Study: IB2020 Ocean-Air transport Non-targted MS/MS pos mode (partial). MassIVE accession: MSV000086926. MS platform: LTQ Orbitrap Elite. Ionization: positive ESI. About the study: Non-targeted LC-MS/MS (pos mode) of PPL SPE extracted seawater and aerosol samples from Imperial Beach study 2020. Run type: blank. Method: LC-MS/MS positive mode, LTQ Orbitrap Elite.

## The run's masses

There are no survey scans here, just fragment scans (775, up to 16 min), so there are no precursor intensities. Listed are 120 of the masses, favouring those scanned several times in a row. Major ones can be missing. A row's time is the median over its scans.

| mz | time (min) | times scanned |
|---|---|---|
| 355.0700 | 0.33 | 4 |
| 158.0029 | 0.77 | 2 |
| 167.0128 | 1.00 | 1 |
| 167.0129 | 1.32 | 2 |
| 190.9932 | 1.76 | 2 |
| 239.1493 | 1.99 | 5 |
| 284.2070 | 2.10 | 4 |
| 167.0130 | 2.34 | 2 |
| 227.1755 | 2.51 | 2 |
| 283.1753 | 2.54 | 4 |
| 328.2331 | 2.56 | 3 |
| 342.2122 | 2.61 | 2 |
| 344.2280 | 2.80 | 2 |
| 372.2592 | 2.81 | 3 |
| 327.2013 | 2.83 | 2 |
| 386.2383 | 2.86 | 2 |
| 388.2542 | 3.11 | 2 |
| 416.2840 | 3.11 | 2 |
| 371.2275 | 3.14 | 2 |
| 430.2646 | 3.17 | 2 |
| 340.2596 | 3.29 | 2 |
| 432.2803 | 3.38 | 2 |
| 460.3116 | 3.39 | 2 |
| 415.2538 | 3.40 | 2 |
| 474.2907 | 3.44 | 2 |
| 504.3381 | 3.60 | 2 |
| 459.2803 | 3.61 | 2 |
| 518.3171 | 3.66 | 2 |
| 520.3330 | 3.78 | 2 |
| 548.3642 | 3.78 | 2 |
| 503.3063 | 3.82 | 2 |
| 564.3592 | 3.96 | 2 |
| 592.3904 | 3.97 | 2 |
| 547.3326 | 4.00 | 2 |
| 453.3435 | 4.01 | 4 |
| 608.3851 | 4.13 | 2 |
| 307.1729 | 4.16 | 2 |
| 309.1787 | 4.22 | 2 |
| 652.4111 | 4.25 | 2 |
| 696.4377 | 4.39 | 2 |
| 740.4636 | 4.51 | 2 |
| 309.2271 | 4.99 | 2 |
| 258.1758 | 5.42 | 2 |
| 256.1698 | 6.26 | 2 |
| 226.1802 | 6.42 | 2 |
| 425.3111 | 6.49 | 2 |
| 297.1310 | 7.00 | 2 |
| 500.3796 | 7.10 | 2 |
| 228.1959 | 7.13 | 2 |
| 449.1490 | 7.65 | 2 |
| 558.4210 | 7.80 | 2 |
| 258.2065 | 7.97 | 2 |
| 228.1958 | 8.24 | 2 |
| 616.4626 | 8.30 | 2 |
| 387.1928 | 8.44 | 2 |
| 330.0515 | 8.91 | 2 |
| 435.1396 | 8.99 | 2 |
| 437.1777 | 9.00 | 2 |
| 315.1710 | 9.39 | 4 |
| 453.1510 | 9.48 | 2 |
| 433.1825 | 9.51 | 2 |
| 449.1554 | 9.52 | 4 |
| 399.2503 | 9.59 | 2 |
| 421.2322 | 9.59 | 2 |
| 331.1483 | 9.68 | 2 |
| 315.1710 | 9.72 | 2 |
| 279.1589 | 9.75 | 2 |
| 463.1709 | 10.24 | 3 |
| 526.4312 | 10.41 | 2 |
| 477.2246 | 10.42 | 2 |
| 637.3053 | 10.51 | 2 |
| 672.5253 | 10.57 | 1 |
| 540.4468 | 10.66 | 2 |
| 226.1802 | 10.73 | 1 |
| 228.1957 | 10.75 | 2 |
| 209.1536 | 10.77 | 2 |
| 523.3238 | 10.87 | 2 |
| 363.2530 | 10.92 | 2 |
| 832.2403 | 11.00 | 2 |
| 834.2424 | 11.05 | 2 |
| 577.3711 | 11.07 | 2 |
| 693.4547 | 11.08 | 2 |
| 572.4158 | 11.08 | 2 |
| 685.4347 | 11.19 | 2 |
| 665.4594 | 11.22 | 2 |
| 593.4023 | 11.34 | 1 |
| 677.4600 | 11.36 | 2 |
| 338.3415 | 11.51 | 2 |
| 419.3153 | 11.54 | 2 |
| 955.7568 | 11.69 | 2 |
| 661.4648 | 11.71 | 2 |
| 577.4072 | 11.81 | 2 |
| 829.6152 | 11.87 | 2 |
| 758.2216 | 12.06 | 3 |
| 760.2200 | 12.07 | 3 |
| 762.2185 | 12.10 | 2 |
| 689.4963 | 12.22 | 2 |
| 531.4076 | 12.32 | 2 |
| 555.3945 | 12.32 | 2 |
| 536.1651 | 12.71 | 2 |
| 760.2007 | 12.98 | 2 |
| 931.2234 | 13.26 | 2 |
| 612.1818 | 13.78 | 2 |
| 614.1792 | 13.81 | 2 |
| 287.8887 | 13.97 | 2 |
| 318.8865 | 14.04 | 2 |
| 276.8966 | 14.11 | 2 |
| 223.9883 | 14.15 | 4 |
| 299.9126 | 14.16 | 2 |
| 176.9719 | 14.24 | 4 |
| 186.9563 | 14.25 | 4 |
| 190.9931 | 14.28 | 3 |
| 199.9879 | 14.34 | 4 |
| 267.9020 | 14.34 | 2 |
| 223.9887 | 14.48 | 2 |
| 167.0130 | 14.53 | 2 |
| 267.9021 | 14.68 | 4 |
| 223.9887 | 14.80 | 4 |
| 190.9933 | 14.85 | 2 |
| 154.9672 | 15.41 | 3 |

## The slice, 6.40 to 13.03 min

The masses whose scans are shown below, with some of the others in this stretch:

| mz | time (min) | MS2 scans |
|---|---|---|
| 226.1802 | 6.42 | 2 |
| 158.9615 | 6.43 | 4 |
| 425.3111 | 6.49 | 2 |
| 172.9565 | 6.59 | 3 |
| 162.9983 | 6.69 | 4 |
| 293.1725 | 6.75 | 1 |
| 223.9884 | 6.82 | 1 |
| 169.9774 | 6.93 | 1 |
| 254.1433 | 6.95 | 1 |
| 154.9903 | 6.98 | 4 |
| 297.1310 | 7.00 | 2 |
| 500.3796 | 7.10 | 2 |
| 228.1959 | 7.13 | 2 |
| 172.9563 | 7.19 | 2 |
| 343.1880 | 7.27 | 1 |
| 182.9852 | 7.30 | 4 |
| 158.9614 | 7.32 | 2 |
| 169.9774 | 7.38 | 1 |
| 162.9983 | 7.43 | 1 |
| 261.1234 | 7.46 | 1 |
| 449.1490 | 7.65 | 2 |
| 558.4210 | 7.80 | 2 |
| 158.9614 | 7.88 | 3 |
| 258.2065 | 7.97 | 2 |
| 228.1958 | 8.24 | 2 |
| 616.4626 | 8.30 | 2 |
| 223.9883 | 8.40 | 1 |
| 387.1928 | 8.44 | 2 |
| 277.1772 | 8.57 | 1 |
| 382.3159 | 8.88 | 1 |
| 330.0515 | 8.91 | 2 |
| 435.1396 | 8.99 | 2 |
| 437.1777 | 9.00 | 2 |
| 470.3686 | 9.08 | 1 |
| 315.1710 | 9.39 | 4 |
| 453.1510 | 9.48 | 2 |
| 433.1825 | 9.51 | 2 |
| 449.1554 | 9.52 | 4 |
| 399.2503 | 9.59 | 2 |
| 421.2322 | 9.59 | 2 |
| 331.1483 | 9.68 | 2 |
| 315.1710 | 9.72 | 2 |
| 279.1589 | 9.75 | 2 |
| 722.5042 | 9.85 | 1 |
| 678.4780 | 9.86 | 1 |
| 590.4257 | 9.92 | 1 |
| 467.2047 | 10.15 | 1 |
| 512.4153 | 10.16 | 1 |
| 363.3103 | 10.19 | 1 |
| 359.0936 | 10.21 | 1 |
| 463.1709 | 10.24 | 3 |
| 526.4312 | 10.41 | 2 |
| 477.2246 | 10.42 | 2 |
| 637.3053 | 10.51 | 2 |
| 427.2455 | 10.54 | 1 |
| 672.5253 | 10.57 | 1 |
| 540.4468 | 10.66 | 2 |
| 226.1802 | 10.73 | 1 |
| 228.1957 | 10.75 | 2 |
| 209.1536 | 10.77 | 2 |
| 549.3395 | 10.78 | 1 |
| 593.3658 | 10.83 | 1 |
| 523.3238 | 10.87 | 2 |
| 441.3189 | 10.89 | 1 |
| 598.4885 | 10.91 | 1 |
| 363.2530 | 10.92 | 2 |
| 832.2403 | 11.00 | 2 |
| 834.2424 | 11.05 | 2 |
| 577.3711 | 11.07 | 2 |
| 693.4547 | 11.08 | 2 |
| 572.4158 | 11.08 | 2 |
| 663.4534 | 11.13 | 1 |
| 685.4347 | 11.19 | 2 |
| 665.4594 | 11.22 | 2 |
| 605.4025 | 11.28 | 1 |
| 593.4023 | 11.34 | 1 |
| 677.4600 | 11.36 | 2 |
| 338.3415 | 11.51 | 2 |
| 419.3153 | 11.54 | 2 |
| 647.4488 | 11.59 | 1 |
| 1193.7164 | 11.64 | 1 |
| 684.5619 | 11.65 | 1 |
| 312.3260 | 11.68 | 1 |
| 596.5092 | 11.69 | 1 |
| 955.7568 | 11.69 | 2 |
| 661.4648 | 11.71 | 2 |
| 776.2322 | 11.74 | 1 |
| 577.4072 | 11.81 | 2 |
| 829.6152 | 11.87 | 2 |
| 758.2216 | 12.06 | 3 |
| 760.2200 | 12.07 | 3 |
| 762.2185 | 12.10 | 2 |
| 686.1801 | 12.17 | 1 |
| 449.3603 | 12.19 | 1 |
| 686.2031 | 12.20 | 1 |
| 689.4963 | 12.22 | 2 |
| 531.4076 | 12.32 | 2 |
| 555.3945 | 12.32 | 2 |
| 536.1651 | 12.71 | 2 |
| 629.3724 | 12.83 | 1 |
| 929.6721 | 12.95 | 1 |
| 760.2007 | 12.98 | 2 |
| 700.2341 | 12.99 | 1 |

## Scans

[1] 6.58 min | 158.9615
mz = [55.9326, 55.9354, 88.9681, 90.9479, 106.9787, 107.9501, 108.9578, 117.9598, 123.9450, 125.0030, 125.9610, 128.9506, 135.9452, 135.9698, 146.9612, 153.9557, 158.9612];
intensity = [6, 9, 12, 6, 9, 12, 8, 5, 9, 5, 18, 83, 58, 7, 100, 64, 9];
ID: Likely salt cluster ion.

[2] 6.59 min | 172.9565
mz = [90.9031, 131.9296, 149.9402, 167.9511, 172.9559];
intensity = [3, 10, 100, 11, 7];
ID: Likely inorganic or metal-containing ion.

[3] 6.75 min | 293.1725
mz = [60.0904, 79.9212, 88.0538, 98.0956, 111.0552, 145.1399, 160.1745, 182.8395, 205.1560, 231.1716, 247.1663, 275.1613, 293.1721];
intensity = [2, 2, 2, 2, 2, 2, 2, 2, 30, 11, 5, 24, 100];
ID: Likely formula C15H26O4 ([M+Na]+, ion C15H26NaO4+).
Assigned peaks: 205.1560 = C12H22NaO+; 231.1716 = C14H24NaO+; 247.1663 = C14H24NaO2+; 275.1613 = C15H24NaO3+; 293.1721 = C15H26NaO4+ precursor

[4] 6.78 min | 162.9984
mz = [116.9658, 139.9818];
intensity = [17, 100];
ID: Likely inorganic or metal-containing ion.

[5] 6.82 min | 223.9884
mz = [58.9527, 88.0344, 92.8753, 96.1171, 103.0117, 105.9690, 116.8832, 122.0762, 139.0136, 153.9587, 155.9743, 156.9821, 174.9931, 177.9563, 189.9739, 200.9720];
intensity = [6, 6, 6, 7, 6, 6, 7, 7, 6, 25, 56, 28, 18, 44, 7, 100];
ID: Likely inorganic or metal-containing ion.

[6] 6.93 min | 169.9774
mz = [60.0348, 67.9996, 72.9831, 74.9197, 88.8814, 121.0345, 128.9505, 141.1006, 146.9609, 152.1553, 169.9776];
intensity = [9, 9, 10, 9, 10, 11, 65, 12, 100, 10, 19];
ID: Likely inorganic or metal-containing ion.

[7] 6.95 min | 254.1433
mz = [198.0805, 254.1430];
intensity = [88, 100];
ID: [M+H]+ of C11H19N5S, probably Irgarol, CSc1nc(NC2CC2)nc(NC(C)(C)C)n1. This scan alone may not settle the call.
Chance of each structure for C11H19N5S [M+H]+: Irgarol, CSc1nc(NC2CC2)nc(NC(C)(C)C)n1, p=0.87; not listed, p=0.13
Assigned peaks: 198.0805 = C7H12N5S+ (piece *Nc1nc(NC2CC2)nc(SC)n1); 254.1430 = C11H20N5S+ precursor

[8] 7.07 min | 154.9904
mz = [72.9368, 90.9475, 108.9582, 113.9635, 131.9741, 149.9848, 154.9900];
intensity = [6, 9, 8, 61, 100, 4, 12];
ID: Likely inorganic or metal-containing ion.

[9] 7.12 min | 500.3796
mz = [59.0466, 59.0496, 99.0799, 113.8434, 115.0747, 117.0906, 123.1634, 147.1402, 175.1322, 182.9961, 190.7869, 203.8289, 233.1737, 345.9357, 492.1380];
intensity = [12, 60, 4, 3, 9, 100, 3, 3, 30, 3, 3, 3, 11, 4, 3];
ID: [M+NH4]+ of C24H50O9, probably PPG (8), CC(O)COC(C)COC(C)COC(C)COC(C)COC(C)COC(C)COC(C)CO. Class: Organooxygen compounds.
Chance of each structure for C24H50O9 [M+NH4]+: PPG (8), CC(O)COC(C)COC(C)COC(C)COC(C)COC(C)COC(C)COC(C)CO, p=0.85; not listed, p=0.15
Assigned peaks: 59.0496 = C3H7O+; 99.0799 = C6H11O+; 115.0747 = C6H11O2+; 117.0906 = C6H13O2+; 175.1322 = C9H19O3+; 233.1737 = C12H25O4+

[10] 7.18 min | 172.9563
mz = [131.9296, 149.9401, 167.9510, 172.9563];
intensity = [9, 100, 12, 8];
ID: Likely inorganic or metal-containing ion.

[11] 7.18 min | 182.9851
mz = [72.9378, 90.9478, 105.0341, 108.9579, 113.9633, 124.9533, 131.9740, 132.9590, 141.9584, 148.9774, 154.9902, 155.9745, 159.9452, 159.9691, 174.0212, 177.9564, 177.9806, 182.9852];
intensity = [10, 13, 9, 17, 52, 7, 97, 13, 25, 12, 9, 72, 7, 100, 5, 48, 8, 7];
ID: Likely inorganic or metal-containing ion.

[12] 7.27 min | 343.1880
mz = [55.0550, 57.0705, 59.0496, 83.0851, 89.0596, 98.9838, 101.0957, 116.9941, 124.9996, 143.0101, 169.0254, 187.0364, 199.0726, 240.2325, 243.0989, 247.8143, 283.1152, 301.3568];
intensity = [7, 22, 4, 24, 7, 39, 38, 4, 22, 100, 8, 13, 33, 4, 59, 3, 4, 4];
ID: Tentatively bis(2-butoxyethyl) 2-hydroxyethyl phosphate, CCCCOCCOP(=O)(OCCO)OCCOCCCC (C14H31O7P, [M+H]+). Class: Organic phosphoric acids and derivatives.
Chance of each structure for C14H31O7P [M+H]+: bis(2-butoxyethyl) 2-hydroxyethyl phosphate, CCCCOCCOP(=O)(OCCO)OCCOCCCC, p=0.62; CCCCOCCOCCOP(=O)(O)OCCOCCCC (in silico), p=0.05; not listed, p=0.33
Assigned peaks: 55.0550 = C4H7+; 57.0705 = C4H9+; 59.0496 = C3H7O+; 83.0851 = C6H11+; 89.0596 = C4H9O2+; 98.9838 = H4O4P+; 101.0957 = C6H13O+; 124.9996 = C2H6O4P+; 143.0101 = C2H8O5P+; 169.0254 = C4H10O5P+; 187.0364 = C4H12O6P+; 199.0726 = C6H16O5P+; 243.0989 = C8H20O6P+

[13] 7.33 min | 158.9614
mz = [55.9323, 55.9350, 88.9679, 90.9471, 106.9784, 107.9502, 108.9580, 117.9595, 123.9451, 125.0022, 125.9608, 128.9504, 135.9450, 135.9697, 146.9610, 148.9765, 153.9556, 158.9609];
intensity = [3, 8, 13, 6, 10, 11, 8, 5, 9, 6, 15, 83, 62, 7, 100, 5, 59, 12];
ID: Likely salt cluster ion.

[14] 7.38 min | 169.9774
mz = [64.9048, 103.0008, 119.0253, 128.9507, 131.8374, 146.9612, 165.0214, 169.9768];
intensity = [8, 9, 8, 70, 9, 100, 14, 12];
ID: Likely inorganic or metal-containing ion.

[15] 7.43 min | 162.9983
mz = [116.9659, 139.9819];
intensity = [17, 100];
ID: Likely inorganic or metal-containing ion.

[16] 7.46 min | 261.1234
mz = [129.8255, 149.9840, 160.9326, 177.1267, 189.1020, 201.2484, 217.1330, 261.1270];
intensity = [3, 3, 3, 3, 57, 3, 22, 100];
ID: Precursor loses CO2 to 217.1330. Tentative formulas, best first: C14H17N2O3+, score 0.89. The first would be C14H16N2O3 as [M+H]+. Assuming C14H17N2O3+: assigned product ions: 217.1330 C13H17N2O+, 189.1020 C11H13N2O+, 177.1267 C12H17O+. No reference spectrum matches.

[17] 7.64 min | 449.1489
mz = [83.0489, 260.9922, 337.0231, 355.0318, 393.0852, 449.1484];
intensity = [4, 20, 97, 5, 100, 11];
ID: Likely formula C19H30O8P2 ([M+H]+, ion C19H31O8P2+).
Chance of each structure for C19H30O8P2 [M+H]+: CC(C)(C)c1ccc(OP2(=O)OCC3(COP(=O)(O)OC3)CO2)c(C(C)(C)C)c1, p=0.51; not listed, p=0.49
Assigned peaks: 260.9922 = C5H11O8P2+; 337.0231 = C11H15O8P2+; 393.0852 = C15H23O8P2+; 449.1484 = C19H31O8P2+ precursor

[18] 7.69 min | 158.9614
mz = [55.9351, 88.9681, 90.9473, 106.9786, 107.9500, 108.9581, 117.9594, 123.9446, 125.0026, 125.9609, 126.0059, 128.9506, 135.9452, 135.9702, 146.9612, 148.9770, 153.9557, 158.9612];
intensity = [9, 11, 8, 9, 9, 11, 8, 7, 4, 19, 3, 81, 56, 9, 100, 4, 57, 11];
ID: Likely salt cluster ion.

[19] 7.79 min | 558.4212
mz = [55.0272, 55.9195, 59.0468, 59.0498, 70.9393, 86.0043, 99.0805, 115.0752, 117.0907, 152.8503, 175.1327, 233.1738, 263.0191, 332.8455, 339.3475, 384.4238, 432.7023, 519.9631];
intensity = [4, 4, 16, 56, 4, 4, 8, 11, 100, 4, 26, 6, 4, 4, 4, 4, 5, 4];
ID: C27H56O10, seen as [M+NH4]+; assigned to PPG (9), CC(O)COC(C)COC(C)COC(C)COC(C)COC(C)COC(C)COC(C)COC(C)CO. Class: Organooxygen compounds. This scan alone may not settle the call.
Chance of each structure for C27H56O10 [M+NH4]+: PPG (9), CC(O)COC(C)COC(C)COC(C)COC(C)COC(C)COC(C)COC(C)COC(C)CO, p=0.91; not listed, p=0.09
Assigned peaks: 59.0498 = C3H7O+; 99.0805 = C6H11O+; 115.0752 = C6H11O2+; 117.0907 = C6H13O2+; 175.1327 = C9H19O3+; 233.1738 = C12H25O4+

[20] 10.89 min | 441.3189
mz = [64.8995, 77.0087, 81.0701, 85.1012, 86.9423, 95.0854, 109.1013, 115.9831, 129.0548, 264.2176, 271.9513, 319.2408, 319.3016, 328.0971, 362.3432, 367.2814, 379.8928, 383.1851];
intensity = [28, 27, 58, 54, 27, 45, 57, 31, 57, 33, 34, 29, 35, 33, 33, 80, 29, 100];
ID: Tentative composition C25H45O6+. This scan alone may not settle the call.

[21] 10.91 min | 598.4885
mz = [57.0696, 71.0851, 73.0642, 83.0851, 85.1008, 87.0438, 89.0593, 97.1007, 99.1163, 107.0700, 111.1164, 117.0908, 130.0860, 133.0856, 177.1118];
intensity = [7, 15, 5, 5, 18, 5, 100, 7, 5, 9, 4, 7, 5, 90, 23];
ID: Tentatively CCCCCCCCCCCCCCCOCCOCCOCCOCCOCCOCCOCCOCCO or a related isomer (C31H64O9, [M+NH4]+). Class: Organooxygen compounds.
Assigned peaks: 57.0696 = C4H9+; 71.0851 = C5H11+; 73.0642 = C4H9O+; 83.0851 = C6H11+; 85.1008 = C6H13+; 87.0438 = C4H7O2+; 97.1007 = C7H13+; 99.1163 = C7H15+; 107.0700 = C4H11O3+; 111.1164 = C8H15+; 117.0908 = C6H13O2+

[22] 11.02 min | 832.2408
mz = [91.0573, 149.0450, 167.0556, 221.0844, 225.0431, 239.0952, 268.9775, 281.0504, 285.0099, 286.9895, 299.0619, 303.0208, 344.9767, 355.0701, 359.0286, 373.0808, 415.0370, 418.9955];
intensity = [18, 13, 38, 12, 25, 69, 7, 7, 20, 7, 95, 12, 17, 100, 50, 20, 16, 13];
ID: Likely siloxane background ion.

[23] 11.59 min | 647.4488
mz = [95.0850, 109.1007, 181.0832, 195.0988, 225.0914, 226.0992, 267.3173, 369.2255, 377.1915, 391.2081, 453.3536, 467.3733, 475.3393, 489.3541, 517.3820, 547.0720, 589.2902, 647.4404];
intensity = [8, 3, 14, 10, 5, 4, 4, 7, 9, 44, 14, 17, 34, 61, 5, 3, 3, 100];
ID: No confident formula. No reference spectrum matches.

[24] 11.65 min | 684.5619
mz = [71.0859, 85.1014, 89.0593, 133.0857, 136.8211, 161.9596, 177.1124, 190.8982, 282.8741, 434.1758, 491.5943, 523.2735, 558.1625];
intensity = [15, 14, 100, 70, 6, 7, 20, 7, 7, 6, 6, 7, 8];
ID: Tentatively CCCCCCCCCCCCCCCCCCOCCOCCOCCOCCOCCOCCOCCOCCOCCO or a related isomer (C36H74O10, [M+NH4]+). Class: Organooxygen compounds.
Assigned peaks: 71.0859 = C5H11+; 85.1014 = C6H13+

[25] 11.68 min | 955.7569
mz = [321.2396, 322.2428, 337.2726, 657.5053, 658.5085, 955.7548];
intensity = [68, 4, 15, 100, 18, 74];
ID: Tentative composition C57H104NaO9+.
Assigned peaks: 321.2396 = C18H34NaO3+; 337.2726 = C21H37O3+; 955.7548 = C57H104NaO9+ precursor

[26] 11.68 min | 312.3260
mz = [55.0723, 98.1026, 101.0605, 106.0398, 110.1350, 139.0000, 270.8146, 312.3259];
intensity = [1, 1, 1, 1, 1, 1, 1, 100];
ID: The ion is C20H42NO+. This scan alone may not settle the call.

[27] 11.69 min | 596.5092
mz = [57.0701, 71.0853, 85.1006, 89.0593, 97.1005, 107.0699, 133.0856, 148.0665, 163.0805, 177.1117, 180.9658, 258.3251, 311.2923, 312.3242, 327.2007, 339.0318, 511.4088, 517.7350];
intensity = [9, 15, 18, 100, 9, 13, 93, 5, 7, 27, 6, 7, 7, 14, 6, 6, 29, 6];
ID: Tentatively CCCCCCCCCCCCCCCCCCOCCOCCOCCOCCOCCOCCOCCO or a related isomer (C32H66O8, [M+NH4]+).
Assigned peaks: 57.0701 = C4H9+; 71.0853 = C5H11+; 85.1006 = C6H13+; 97.1005 = C7H13+; 107.0699 = C4H11O3+; 312.3242 = C20H42NO+; 327.2007 = C14H31O8+

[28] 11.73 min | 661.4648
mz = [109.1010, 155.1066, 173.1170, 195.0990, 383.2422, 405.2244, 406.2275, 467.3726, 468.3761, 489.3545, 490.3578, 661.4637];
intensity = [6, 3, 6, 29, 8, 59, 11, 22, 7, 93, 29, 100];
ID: Tentative composition C37H66NaO8+.
Assigned peaks: 109.1010 = C8H13+; 173.1170 = C9H17O3+; 195.0990 = C9H16NaO3+; 383.2422 = C21H35O6+; 405.2244 = C21H34NaO6+; 467.3726 = C28H51O5+; 661.4637 = C37H66NaO8+ precursor

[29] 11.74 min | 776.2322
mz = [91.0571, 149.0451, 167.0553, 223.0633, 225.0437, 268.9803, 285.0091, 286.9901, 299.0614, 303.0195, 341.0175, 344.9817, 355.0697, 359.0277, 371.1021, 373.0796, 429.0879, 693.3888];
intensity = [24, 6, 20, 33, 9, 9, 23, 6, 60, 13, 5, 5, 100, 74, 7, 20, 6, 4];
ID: Likely siloxane background ion.

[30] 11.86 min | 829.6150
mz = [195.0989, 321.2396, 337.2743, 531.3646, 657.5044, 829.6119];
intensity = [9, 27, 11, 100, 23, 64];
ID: Tentative composition C48H86NaO9+.
Assigned peaks: 195.0989 = C9H16NaO3+; 321.2396 = C18H34NaO3+; 829.6119 = C48H86NaO9+ precursor

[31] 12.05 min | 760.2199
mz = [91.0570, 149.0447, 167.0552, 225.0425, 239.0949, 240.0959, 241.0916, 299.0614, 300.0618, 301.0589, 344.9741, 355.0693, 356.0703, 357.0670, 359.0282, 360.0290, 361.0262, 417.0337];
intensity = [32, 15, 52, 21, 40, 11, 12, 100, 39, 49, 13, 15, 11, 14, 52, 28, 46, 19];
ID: Likely siloxane background ion.

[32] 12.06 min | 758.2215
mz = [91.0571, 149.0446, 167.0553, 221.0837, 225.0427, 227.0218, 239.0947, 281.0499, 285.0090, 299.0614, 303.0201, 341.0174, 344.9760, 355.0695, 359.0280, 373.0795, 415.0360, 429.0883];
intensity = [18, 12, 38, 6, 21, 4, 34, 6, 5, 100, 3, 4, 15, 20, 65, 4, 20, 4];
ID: Likely siloxane background ion.

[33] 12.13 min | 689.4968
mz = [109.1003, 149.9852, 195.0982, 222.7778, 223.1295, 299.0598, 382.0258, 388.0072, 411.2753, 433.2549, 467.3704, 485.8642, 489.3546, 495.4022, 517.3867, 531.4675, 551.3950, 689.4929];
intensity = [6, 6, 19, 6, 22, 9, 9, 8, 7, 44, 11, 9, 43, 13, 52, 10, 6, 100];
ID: Tentative composition C39H70NaO8+.
Assigned peaks: 109.1003 = C8H13+; 195.0982 = C9H16NaO3+; 223.1295 = C11H20NaO3+; 433.2549 = C23H38NaO6+; 689.4929 = C39H70NaO8+ precursor

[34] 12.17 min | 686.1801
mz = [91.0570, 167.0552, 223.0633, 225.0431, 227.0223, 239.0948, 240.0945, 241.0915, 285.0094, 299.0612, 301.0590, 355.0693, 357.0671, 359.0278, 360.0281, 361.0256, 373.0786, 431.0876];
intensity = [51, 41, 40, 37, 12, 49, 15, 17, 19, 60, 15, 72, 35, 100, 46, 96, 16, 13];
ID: Likely siloxane background ion.

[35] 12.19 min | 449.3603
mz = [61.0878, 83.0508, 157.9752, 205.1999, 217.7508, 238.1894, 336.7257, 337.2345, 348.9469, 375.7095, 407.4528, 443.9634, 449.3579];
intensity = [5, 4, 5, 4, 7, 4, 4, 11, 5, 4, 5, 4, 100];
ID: Tentative composition C26H50NaO4+. This ion alone may not settle the call.

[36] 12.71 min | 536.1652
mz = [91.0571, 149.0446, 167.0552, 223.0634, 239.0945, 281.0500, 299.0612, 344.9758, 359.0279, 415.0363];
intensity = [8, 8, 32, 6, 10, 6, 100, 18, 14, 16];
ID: Likely siloxane background ion.

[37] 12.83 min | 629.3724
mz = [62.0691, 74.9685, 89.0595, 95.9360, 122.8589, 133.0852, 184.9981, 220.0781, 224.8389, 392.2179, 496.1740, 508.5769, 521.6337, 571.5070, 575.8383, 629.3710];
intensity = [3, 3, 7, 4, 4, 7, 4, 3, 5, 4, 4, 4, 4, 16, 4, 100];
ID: Tentative composition C38H55NaO4P+. This ion alone may not settle the call.

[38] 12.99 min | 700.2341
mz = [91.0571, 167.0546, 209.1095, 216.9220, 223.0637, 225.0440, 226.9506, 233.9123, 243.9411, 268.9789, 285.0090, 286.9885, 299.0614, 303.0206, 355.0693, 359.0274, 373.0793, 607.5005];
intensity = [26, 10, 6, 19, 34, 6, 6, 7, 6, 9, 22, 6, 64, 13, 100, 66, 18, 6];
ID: Likely siloxane background ion.

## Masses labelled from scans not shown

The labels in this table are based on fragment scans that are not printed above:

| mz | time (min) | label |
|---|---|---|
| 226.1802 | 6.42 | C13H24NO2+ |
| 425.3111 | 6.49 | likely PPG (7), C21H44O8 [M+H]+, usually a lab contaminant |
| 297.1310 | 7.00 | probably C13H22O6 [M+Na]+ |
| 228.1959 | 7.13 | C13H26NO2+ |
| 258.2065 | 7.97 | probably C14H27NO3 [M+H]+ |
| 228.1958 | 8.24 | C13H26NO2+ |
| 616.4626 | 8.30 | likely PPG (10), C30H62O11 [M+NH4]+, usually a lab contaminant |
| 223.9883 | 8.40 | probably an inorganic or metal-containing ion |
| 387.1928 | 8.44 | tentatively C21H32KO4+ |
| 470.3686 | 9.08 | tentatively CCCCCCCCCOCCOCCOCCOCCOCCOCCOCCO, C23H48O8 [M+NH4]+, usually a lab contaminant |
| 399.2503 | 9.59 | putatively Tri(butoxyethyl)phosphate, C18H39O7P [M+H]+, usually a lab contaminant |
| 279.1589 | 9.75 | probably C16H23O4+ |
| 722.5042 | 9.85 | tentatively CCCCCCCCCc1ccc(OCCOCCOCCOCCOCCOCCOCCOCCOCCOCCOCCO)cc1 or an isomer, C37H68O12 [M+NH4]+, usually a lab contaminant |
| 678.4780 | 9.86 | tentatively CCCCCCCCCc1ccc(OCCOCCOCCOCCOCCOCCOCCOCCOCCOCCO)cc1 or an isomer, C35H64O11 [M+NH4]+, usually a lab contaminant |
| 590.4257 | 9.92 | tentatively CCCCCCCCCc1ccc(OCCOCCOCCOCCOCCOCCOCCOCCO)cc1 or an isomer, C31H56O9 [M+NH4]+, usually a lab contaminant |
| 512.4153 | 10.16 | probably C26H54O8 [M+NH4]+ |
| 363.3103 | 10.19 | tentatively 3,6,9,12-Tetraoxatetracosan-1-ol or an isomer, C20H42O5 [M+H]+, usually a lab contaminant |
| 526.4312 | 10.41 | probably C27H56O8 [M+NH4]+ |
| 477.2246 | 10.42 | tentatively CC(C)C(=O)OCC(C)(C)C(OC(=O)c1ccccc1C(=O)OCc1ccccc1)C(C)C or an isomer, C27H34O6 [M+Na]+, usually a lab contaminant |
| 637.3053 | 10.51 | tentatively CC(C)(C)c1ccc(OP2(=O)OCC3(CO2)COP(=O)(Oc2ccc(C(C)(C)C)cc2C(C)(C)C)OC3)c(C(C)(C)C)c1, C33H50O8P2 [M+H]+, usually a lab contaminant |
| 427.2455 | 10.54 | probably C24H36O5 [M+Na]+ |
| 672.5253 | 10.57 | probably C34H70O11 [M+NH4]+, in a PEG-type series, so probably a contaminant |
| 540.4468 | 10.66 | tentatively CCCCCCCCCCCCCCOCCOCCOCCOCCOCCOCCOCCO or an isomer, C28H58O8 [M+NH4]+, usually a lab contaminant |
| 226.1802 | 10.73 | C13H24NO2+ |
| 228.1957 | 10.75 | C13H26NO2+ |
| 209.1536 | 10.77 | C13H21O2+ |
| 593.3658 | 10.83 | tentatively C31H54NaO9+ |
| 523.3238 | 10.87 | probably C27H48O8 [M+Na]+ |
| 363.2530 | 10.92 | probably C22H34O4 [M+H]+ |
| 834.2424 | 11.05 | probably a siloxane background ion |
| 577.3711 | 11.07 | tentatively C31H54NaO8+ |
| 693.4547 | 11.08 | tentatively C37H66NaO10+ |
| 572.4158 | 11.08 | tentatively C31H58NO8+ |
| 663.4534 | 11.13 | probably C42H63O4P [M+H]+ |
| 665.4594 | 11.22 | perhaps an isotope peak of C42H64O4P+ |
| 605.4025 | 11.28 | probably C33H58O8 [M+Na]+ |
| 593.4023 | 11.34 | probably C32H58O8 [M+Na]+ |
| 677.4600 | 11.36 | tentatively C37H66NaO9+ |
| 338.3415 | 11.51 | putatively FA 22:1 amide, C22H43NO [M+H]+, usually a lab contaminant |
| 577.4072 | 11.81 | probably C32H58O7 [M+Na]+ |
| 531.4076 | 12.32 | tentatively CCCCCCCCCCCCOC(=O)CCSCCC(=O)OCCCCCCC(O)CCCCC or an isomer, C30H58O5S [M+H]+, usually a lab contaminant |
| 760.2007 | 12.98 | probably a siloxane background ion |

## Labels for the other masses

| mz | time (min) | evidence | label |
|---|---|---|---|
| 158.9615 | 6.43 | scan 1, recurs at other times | probably a salt cluster ion (perhaps background, or a peak's tail) |
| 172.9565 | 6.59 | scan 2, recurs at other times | probably an inorganic or metal-containing ion (perhaps background, or a peak's tail) |
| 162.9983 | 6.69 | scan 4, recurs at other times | probably an inorganic or metal-containing ion (perhaps background, or a peak's tail) |
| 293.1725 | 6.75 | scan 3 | probably C15H26O4 [M+Na]+ |
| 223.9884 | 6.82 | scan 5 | probably an inorganic or metal-containing ion |
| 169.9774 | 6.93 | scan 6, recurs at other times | probably an inorganic or metal-containing ion (perhaps background, or a peak's tail) |
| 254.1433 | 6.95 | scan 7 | likely Irgarol, C11H19N5S [M+H]+ |
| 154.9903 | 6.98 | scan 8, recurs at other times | probably an inorganic or metal-containing ion (perhaps background, or a peak's tail) |
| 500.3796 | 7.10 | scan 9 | likely PPG (8), C24H50O9 [M+NH4]+, usually a lab contaminant |
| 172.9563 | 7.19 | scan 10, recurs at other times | probably an inorganic or metal-containing ion (perhaps background, or a peak's tail) |
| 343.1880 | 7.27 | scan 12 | tentatively bis(2-butoxyethyl) 2-hydroxyethyl phosphate, C14H31O7P [M+H]+, usually a lab contaminant |
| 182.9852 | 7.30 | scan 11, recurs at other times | probably an inorganic or metal-containing ion (perhaps background, or a peak's tail) |
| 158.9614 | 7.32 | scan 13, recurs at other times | probably a salt cluster ion (perhaps background, or a peak's tail) |
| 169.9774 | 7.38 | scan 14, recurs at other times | probably an inorganic or metal-containing ion (perhaps background, or a peak's tail) |
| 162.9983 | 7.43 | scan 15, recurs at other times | probably an inorganic or metal-containing ion (perhaps background, or a peak's tail) |
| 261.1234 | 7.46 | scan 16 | unassigned |
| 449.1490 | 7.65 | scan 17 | probably C19H30O8P2 [M+H]+ |
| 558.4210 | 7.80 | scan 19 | likely PPG (9), C27H56O10 [M+NH4]+, usually a lab contaminant |
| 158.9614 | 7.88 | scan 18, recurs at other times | probably a salt cluster ion (perhaps background, or a peak's tail) |
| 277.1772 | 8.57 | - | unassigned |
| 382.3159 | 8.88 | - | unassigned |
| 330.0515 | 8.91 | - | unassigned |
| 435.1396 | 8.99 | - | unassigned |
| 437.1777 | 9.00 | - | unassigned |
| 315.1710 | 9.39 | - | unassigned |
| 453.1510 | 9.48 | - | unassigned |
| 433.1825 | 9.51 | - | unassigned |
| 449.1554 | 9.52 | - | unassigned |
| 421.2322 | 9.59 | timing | probably [M+Na]+ of the molecule that gives 399.2503 (putatively Tri(butoxyethyl)phosphate), usually a lab contaminant |
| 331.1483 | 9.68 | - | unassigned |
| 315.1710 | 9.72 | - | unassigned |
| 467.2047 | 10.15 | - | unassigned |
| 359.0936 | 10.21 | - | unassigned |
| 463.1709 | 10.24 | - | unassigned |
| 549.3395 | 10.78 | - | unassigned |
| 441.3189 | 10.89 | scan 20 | tentatively C25H45O6+ |
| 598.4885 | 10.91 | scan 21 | tentatively CCCCCCCCCCCCCCCOCCOCCOCCOCCOCCOCCOCCOCCO or an isomer, C31H64O9 [M+NH4]+, usually a lab contaminant |
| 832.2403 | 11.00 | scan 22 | probably a siloxane background ion |
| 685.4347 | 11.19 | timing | probably [M+Na]+ of the molecule that gives 663.4534 (C42H63O4P) |
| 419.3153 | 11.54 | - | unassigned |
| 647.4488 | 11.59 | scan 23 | unassigned |
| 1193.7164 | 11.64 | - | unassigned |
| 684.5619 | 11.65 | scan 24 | tentatively CCCCCCCCCCCCCCCCCCOCCOCCOCCOCCOCCOCCOCCOCCOCCO or an isomer, C36H74O10 [M+NH4]+, usually a lab contaminant |
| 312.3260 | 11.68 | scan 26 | probably C20H42NO+ |
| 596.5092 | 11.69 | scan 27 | tentatively CCCCCCCCCCCCCCCCCCOCCOCCOCCOCCOCCOCCOCCO or an isomer, C32H66O8 [M+NH4]+, usually a lab contaminant |
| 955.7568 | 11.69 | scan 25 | tentatively C57H104NaO9+ |
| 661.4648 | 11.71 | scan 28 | tentatively C37H66NaO8+ |
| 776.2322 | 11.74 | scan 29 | probably a siloxane background ion |
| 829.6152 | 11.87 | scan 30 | tentatively C48H86NaO9+ |
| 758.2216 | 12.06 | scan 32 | probably a siloxane background ion |
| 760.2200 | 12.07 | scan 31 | probably a siloxane background ion |
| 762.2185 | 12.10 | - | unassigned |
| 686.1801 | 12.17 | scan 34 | probably a siloxane background ion |
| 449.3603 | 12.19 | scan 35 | tentatively C26H50NaO4+ |
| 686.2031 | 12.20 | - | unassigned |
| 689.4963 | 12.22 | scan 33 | tentatively C39H70NaO8+ |
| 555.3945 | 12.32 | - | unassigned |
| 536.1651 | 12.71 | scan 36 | probably a siloxane background ion |
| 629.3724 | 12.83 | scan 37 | tentatively C38H55NaO4P+ |
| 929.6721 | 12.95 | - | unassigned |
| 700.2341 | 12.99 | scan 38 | probably a siloxane background ion |

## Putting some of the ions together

- At 9.59 min, 2 masses probably come from one molecule, putatively Tri(butoxyethyl)phosphate (C18H39O7P), usually a lab contaminant: 399.2503 [M+H]+ and 421.2322 [M+Na]+.
- At 11.13 min, 2 masses probably come from one molecule, C42H63O4P: 663.4534 [M+H]+ and 685.4347 [M+Na]+.